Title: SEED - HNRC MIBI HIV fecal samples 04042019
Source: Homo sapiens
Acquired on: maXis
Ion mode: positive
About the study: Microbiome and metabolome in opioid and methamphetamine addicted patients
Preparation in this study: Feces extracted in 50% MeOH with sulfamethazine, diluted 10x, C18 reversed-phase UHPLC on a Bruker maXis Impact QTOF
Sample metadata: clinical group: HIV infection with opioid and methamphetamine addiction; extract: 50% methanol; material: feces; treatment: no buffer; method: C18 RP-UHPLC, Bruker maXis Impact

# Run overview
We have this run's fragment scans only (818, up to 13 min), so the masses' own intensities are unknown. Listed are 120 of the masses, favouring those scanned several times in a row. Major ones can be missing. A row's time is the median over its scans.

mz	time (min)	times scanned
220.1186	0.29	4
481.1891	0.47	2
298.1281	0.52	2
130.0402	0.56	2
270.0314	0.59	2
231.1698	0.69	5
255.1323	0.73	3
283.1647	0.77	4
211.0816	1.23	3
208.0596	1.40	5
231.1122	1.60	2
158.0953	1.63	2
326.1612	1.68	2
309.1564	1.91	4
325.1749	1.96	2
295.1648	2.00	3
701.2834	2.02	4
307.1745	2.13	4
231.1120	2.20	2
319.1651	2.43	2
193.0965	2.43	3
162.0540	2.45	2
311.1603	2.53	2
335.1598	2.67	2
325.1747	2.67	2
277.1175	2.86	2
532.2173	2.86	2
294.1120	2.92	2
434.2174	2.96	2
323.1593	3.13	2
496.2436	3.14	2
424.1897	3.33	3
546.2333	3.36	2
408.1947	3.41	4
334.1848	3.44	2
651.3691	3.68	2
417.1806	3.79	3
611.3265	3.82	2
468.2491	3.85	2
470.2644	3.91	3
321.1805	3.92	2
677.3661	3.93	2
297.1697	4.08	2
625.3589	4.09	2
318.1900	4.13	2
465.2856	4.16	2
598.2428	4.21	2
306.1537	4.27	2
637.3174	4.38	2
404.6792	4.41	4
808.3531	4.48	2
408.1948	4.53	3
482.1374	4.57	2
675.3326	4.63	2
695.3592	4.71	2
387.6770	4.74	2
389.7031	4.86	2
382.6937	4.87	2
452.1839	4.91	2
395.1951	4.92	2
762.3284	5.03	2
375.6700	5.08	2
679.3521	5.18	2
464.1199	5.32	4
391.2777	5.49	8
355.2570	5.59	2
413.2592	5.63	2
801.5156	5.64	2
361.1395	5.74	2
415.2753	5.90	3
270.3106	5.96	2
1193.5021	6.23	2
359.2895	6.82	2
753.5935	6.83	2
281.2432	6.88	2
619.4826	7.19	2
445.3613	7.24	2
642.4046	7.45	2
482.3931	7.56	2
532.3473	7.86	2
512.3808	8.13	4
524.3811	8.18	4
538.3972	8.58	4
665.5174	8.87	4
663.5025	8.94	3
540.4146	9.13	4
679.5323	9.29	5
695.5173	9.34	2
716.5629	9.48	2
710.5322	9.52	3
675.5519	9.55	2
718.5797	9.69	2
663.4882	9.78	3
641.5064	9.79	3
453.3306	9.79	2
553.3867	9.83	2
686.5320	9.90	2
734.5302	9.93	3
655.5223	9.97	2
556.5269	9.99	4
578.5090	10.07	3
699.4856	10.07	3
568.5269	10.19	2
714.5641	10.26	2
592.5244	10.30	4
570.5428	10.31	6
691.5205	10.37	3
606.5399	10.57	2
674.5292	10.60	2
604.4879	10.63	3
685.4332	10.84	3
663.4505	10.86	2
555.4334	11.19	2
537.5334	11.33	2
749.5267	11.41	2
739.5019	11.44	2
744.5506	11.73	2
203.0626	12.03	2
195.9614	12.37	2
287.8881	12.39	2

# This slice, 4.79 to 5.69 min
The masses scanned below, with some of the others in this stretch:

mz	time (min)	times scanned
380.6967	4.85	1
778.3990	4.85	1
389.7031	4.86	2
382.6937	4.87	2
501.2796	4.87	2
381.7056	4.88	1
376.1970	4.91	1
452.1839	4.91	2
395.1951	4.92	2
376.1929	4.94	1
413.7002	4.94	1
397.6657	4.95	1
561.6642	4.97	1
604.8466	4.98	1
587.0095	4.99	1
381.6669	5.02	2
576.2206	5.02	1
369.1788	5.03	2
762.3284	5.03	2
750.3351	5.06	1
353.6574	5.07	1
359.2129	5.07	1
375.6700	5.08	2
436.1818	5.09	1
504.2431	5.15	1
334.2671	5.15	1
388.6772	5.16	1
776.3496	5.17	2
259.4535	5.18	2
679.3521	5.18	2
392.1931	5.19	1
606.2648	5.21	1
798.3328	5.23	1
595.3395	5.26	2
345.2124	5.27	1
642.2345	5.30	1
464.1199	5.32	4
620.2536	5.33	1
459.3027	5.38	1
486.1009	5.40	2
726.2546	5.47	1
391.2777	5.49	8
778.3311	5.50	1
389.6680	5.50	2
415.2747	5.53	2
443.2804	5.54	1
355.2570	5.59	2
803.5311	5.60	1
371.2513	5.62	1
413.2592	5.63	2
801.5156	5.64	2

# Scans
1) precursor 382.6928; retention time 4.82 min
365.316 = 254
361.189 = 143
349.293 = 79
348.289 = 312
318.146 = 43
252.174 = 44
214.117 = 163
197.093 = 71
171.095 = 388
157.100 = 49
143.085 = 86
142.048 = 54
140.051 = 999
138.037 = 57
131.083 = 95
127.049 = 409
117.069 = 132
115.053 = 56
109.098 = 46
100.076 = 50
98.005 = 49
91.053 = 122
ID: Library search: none. No confident formula. By mass alone: 143.085 C11H11+, 117.069 C9H9+, 115.053 C9H7+.

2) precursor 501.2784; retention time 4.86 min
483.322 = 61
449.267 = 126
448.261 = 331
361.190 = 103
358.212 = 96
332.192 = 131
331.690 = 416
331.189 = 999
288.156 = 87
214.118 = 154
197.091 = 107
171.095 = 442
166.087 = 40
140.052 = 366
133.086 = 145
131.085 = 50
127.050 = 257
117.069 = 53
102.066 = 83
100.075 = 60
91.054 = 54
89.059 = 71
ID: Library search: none. No confident formula. By mass alone: 131.085 C10H11+, 117.069 C9H9+, 91.054 C7H7+, 89.059 C4H9O2+.

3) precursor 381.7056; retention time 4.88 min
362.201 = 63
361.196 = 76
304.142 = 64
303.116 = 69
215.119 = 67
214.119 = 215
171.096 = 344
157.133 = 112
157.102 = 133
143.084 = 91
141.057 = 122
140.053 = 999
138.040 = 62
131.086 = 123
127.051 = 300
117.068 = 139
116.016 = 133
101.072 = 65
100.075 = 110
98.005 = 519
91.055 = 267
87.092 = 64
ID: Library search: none. No confident formula. By mass alone: 101.072 C4H9N2O+, 87.092 C4H11N2+.

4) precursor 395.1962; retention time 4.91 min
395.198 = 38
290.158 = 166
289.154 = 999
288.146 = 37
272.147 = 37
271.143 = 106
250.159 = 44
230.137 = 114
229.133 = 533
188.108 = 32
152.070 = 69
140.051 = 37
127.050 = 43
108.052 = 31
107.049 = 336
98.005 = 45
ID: Fragments: 271.143 C16H19N2O2+, 229.133 C14H17N2O+, 152.070 C8H10NO2+, 107.049 C7H7O+. C23H27N2O4+; most likely C23H26N2O4 as [M+H]+. No structure assigned.

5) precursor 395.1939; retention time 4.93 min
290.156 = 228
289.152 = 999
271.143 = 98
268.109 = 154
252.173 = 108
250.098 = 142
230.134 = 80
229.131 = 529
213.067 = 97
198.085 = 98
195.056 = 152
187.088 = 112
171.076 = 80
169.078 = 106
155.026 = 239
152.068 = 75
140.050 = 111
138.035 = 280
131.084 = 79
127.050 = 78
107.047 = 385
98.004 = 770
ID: C23H27N2O4+; most likely C23H26N2O4 as [M+H]+. No structure assigned.

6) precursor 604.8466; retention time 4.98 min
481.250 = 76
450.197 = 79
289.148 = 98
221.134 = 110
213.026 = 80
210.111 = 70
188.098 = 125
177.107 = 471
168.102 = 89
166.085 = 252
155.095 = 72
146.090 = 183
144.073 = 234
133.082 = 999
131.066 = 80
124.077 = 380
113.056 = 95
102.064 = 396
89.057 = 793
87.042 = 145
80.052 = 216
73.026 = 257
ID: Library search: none. No confident formula. By mass alone: 146.090 C5H12N3O2+, 102.064 C3H8N3O+.

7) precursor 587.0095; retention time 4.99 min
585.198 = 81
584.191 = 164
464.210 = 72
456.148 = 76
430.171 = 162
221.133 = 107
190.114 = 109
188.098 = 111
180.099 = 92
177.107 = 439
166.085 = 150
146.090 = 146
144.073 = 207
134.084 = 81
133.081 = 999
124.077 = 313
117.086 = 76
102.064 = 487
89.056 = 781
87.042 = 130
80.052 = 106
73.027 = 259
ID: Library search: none. No confident formula. By mass alone: 146.090 C5H12N3O2+, 73.027 C3H5O2+.

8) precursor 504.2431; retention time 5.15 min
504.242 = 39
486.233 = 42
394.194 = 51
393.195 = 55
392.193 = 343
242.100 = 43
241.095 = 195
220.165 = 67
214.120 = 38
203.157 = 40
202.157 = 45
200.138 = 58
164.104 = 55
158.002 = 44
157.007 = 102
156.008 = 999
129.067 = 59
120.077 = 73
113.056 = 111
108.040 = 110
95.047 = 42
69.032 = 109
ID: Ion formula probably C24H34N5O7+. The call may need more than this one scan.

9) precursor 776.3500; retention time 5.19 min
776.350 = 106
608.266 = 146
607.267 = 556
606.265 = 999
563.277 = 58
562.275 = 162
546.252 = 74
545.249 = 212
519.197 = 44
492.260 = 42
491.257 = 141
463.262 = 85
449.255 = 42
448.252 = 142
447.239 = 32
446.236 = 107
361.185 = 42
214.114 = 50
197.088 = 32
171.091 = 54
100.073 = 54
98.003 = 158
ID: C40H53N7O5S2, seen as [M+H]+; assigned to Cobicistat, CC(C)c1nc(CN(C)C(=O)NC(CCN2CCOCC2)C(=O)NC(CCC(Cc2ccccc2)NC(=O)OCc2cncs2)Cc2ccccc2)cs1. Likely class: Carboxylic acids and derivatives.
Ranked candidates for C40H53N7O5S2 [M+H]+:
Cobicistat, CC(C)c1nc(CN(C)C(=O)NC(CCN2CCOCC2)C(=O)NC(CCC(Cc2ccccc2)NC(=O)OCc2cncs2)Cc2ccccc2)cs1, p=0.93
none of these, p=0.07

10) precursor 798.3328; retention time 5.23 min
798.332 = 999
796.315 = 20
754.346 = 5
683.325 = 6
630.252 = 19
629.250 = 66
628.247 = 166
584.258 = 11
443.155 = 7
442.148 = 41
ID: Elutes with scan 9, and together they fit one molecule, C40H53N7O5S2, as [M+H]+ there and [M+Na]+ here. C40H53N7O5S2, seen as [M+Na]+; assigned to Cobicistat, CC(C)c1nc(CN(C)C(=O)NC(CCN2CCOCC2)C(=O)NC(CCC(Cc2ccccc2)NC(=O)OCc2cncs2)Cc2ccccc2)cs1. Likely class: Carboxylic acids and derivatives.
Ranked candidates for C40H53N7O5S2 [M+Na]+:
Cobicistat, CC(C)c1nc(CN(C)C(=O)NC(CCN2CCOCC2)C(=O)NC(CCC(Cc2ccccc2)NC(=O)OCc2cncs2)Cc2ccccc2)cs1, p=0.91
none of these, p=0.09

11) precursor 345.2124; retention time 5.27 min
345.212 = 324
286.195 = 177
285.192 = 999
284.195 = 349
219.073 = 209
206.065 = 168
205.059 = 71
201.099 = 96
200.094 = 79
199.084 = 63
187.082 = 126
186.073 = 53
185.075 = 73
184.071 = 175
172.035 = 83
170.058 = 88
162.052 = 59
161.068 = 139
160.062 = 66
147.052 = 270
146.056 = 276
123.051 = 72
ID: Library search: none. Candidate ion formulas, none certain: C15H29N4O5+ 0.63. The first would be C15H28N4O5 as [M+H]+. Under C15H29N4O5+: fragments: 285.192 C13H25N4O3+, 284.195 C14H26N3O3+, 219.073 C6H11N4O5+. Neutral losses: C2H4O2 to 285.192.

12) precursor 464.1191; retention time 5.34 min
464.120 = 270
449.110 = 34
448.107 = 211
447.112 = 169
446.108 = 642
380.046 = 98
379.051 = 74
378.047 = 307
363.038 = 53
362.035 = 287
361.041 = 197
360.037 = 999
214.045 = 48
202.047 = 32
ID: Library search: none. No confident formula. Neutral losses: H2O to 446.108.

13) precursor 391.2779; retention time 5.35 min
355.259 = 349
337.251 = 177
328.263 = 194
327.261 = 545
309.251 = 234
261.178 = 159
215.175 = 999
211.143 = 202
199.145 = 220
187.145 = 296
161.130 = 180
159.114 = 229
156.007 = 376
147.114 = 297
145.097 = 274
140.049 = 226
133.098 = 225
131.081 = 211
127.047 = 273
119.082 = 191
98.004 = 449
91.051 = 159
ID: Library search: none. No confident formula. Neutral losses: CH2O2 + H2O to 327.261.

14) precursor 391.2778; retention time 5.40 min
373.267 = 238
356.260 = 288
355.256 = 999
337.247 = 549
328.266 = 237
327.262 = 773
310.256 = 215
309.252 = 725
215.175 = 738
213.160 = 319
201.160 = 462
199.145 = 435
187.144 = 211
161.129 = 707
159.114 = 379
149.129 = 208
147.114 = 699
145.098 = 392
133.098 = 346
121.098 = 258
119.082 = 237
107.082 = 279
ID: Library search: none. No confident formula. Neutral losses: H2O to 373.267, 2 H2O to 355.256, 3 H2O to 337.247, CH2O2 + H2O to 327.262.

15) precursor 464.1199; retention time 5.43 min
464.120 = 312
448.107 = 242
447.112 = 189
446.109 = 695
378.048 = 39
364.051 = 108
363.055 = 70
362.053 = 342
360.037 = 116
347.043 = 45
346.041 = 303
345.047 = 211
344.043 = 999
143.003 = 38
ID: Fragment formulas: 446.109 C23H22ClFNO5+, 346.041 C21H10ClFNO+. C23H24ClFNO6+; most likely C23H23ClFNO6 as [M+H]+. No structure assigned. Likely class: Quinolines and derivatives.
Ranked candidates for C23H23ClFNO6 [M+H]+:
COc1cc2c(cc1Cc1cccc(Cl)c1F)c(=O)c(C(=O)O)cn2C(CO)C(C)CO (in silico), p=0.18
COc1cc(Cc2cccc(Cl)c2F)c2c(c1)N(C(CO)C(C)C)C(=O)C(C(=O)O)C2=O, p=0.03
none of these, p=0.79

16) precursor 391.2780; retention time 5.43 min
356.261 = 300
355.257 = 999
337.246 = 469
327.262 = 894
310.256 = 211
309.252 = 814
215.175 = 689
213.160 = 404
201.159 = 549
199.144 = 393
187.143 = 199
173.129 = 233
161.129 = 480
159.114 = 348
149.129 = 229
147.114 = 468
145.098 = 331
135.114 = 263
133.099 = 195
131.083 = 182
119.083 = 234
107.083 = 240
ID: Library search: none. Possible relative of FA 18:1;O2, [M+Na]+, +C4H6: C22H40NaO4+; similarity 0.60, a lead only. No confident formula. Neutral losses: 2 H2O to 355.257, 3 H2O to 337.246, CH2O2 + H2O to 327.262.

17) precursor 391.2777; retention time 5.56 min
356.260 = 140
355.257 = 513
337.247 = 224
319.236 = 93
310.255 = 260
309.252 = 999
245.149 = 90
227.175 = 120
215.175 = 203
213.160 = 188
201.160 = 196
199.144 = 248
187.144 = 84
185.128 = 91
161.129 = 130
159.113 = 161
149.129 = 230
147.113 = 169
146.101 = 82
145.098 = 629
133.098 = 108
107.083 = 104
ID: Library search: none. No confident formula. Neutral losses: 2 H2O to 355.257, 3 H2O to 337.247.

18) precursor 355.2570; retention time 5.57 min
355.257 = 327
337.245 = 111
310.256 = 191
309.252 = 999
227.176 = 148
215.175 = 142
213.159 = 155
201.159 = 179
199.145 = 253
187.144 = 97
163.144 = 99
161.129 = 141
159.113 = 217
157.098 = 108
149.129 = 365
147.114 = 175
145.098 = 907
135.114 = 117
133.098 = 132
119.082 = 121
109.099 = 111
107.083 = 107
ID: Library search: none. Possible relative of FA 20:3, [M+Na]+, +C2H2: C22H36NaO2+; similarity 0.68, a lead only. No confident formula. Neutral losses: H2O to 337.245, CH2O2 to 309.252.

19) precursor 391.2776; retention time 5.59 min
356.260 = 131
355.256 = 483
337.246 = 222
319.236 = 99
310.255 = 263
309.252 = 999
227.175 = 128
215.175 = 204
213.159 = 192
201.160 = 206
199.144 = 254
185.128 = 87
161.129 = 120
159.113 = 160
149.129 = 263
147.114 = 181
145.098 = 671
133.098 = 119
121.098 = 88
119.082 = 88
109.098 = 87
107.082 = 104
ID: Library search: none. No confident formula. Neutral losses: 2 H2O to 355.256, 3 H2O to 337.246.

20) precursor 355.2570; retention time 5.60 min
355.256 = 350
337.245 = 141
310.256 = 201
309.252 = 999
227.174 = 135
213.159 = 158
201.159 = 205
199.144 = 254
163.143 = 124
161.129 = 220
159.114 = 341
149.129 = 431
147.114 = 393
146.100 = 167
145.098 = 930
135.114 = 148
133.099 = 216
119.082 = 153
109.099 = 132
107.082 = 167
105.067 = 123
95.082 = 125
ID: Precursor ion composition C22H36NaO2+; no structure assigned.

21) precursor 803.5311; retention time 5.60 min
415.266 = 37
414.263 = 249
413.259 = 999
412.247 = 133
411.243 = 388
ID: Assigned ions: 413.259 C24H38NaO4+, 411.243 C24H36NaO4+. Composition C48H76NaO8+; not identified further. Likely class: Steroids and steroid derivatives.

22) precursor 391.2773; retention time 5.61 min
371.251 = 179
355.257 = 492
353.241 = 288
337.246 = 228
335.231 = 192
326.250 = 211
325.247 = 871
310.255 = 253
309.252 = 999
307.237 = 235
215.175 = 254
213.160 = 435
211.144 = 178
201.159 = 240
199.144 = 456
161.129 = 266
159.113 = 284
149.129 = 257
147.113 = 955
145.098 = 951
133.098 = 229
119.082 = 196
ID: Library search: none. No confident formula. Neutral losses: 2 H2O to 355.257, 3 H2O to 337.246.

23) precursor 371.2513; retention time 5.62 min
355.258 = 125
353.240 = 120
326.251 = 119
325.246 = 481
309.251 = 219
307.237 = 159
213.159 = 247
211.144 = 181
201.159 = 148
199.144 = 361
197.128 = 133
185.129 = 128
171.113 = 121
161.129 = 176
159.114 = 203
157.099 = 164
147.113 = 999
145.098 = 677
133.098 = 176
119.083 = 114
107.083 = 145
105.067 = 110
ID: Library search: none. No confident formula. Neutral losses: H2O to 353.240, CH2O2 to 325.246, CH2O2 + H2O to 307.237.

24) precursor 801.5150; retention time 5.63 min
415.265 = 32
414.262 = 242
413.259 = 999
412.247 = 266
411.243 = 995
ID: Ion formula probably C48H72NaO8+. The selected precursor is its M+2 isotope peak.

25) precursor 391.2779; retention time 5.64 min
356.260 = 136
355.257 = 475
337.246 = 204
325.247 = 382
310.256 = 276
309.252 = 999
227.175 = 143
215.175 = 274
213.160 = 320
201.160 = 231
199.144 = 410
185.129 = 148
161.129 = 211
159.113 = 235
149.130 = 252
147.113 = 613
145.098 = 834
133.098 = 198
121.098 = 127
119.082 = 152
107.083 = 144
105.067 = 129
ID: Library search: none. No confident formula. Neutral losses: 2 H2O to 355.257, 3 H2O to 337.246.

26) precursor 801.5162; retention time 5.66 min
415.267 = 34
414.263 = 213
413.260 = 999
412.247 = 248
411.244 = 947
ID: Ion formula probably C48H72NaO8+. The selected precursor is its M+2 isotope peak.

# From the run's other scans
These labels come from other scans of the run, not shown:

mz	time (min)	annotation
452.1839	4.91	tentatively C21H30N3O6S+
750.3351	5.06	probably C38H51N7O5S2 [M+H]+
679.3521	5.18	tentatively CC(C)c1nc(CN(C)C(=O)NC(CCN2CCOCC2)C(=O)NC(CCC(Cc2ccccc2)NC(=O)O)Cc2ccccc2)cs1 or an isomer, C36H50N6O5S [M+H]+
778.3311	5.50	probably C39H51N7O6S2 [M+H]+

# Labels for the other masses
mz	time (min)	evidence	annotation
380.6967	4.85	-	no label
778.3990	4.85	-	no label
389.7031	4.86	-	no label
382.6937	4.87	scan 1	no label
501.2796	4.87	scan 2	no label
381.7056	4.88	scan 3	no label
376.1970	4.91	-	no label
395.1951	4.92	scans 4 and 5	probably C23H26N2O4 [M+H]+
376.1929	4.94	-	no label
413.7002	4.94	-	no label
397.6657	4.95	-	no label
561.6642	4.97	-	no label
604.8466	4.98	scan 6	no label
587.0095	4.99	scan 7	no label
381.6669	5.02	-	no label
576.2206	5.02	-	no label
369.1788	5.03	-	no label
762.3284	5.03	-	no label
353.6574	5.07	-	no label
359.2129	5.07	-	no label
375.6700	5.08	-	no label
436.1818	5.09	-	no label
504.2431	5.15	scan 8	tentatively C24H34N5O7+
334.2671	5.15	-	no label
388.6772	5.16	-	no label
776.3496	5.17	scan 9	Cobicistat, C40H53N7O5S2 [M+H]+
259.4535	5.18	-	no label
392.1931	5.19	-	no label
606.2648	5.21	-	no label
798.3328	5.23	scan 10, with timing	probably [M+Na]+ of the molecule that gives 776.3496 (Cobicistat)
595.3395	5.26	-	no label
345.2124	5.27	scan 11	no label
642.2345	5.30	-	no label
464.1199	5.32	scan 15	probably C23H23ClFNO6 [M+H]+
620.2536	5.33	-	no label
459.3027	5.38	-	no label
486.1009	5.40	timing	probably [M+Na]+ of the molecule that gives 464.1199 (C23H23ClFNO6)
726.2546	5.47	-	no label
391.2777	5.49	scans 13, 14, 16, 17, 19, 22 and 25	no label
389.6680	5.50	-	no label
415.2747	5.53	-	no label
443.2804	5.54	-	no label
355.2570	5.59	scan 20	C22H36NaO2+
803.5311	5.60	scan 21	C48H76NaO8+
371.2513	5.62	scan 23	no label
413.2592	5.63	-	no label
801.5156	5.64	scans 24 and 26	perhaps an isotope peak of C48H72NaO8+

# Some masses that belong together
- At 5.17 min, 2 masses probably come from one molecule, Cobicistat (C40H53N7O5S2): 776.3496 [M+H]+ and 798.3328 [M+Na]+.
- At 5.32 min, 2 masses probably come from one molecule, C23H23ClFNO6: 464.1199 [M+H]+ and 486.1009 [M+Na]+.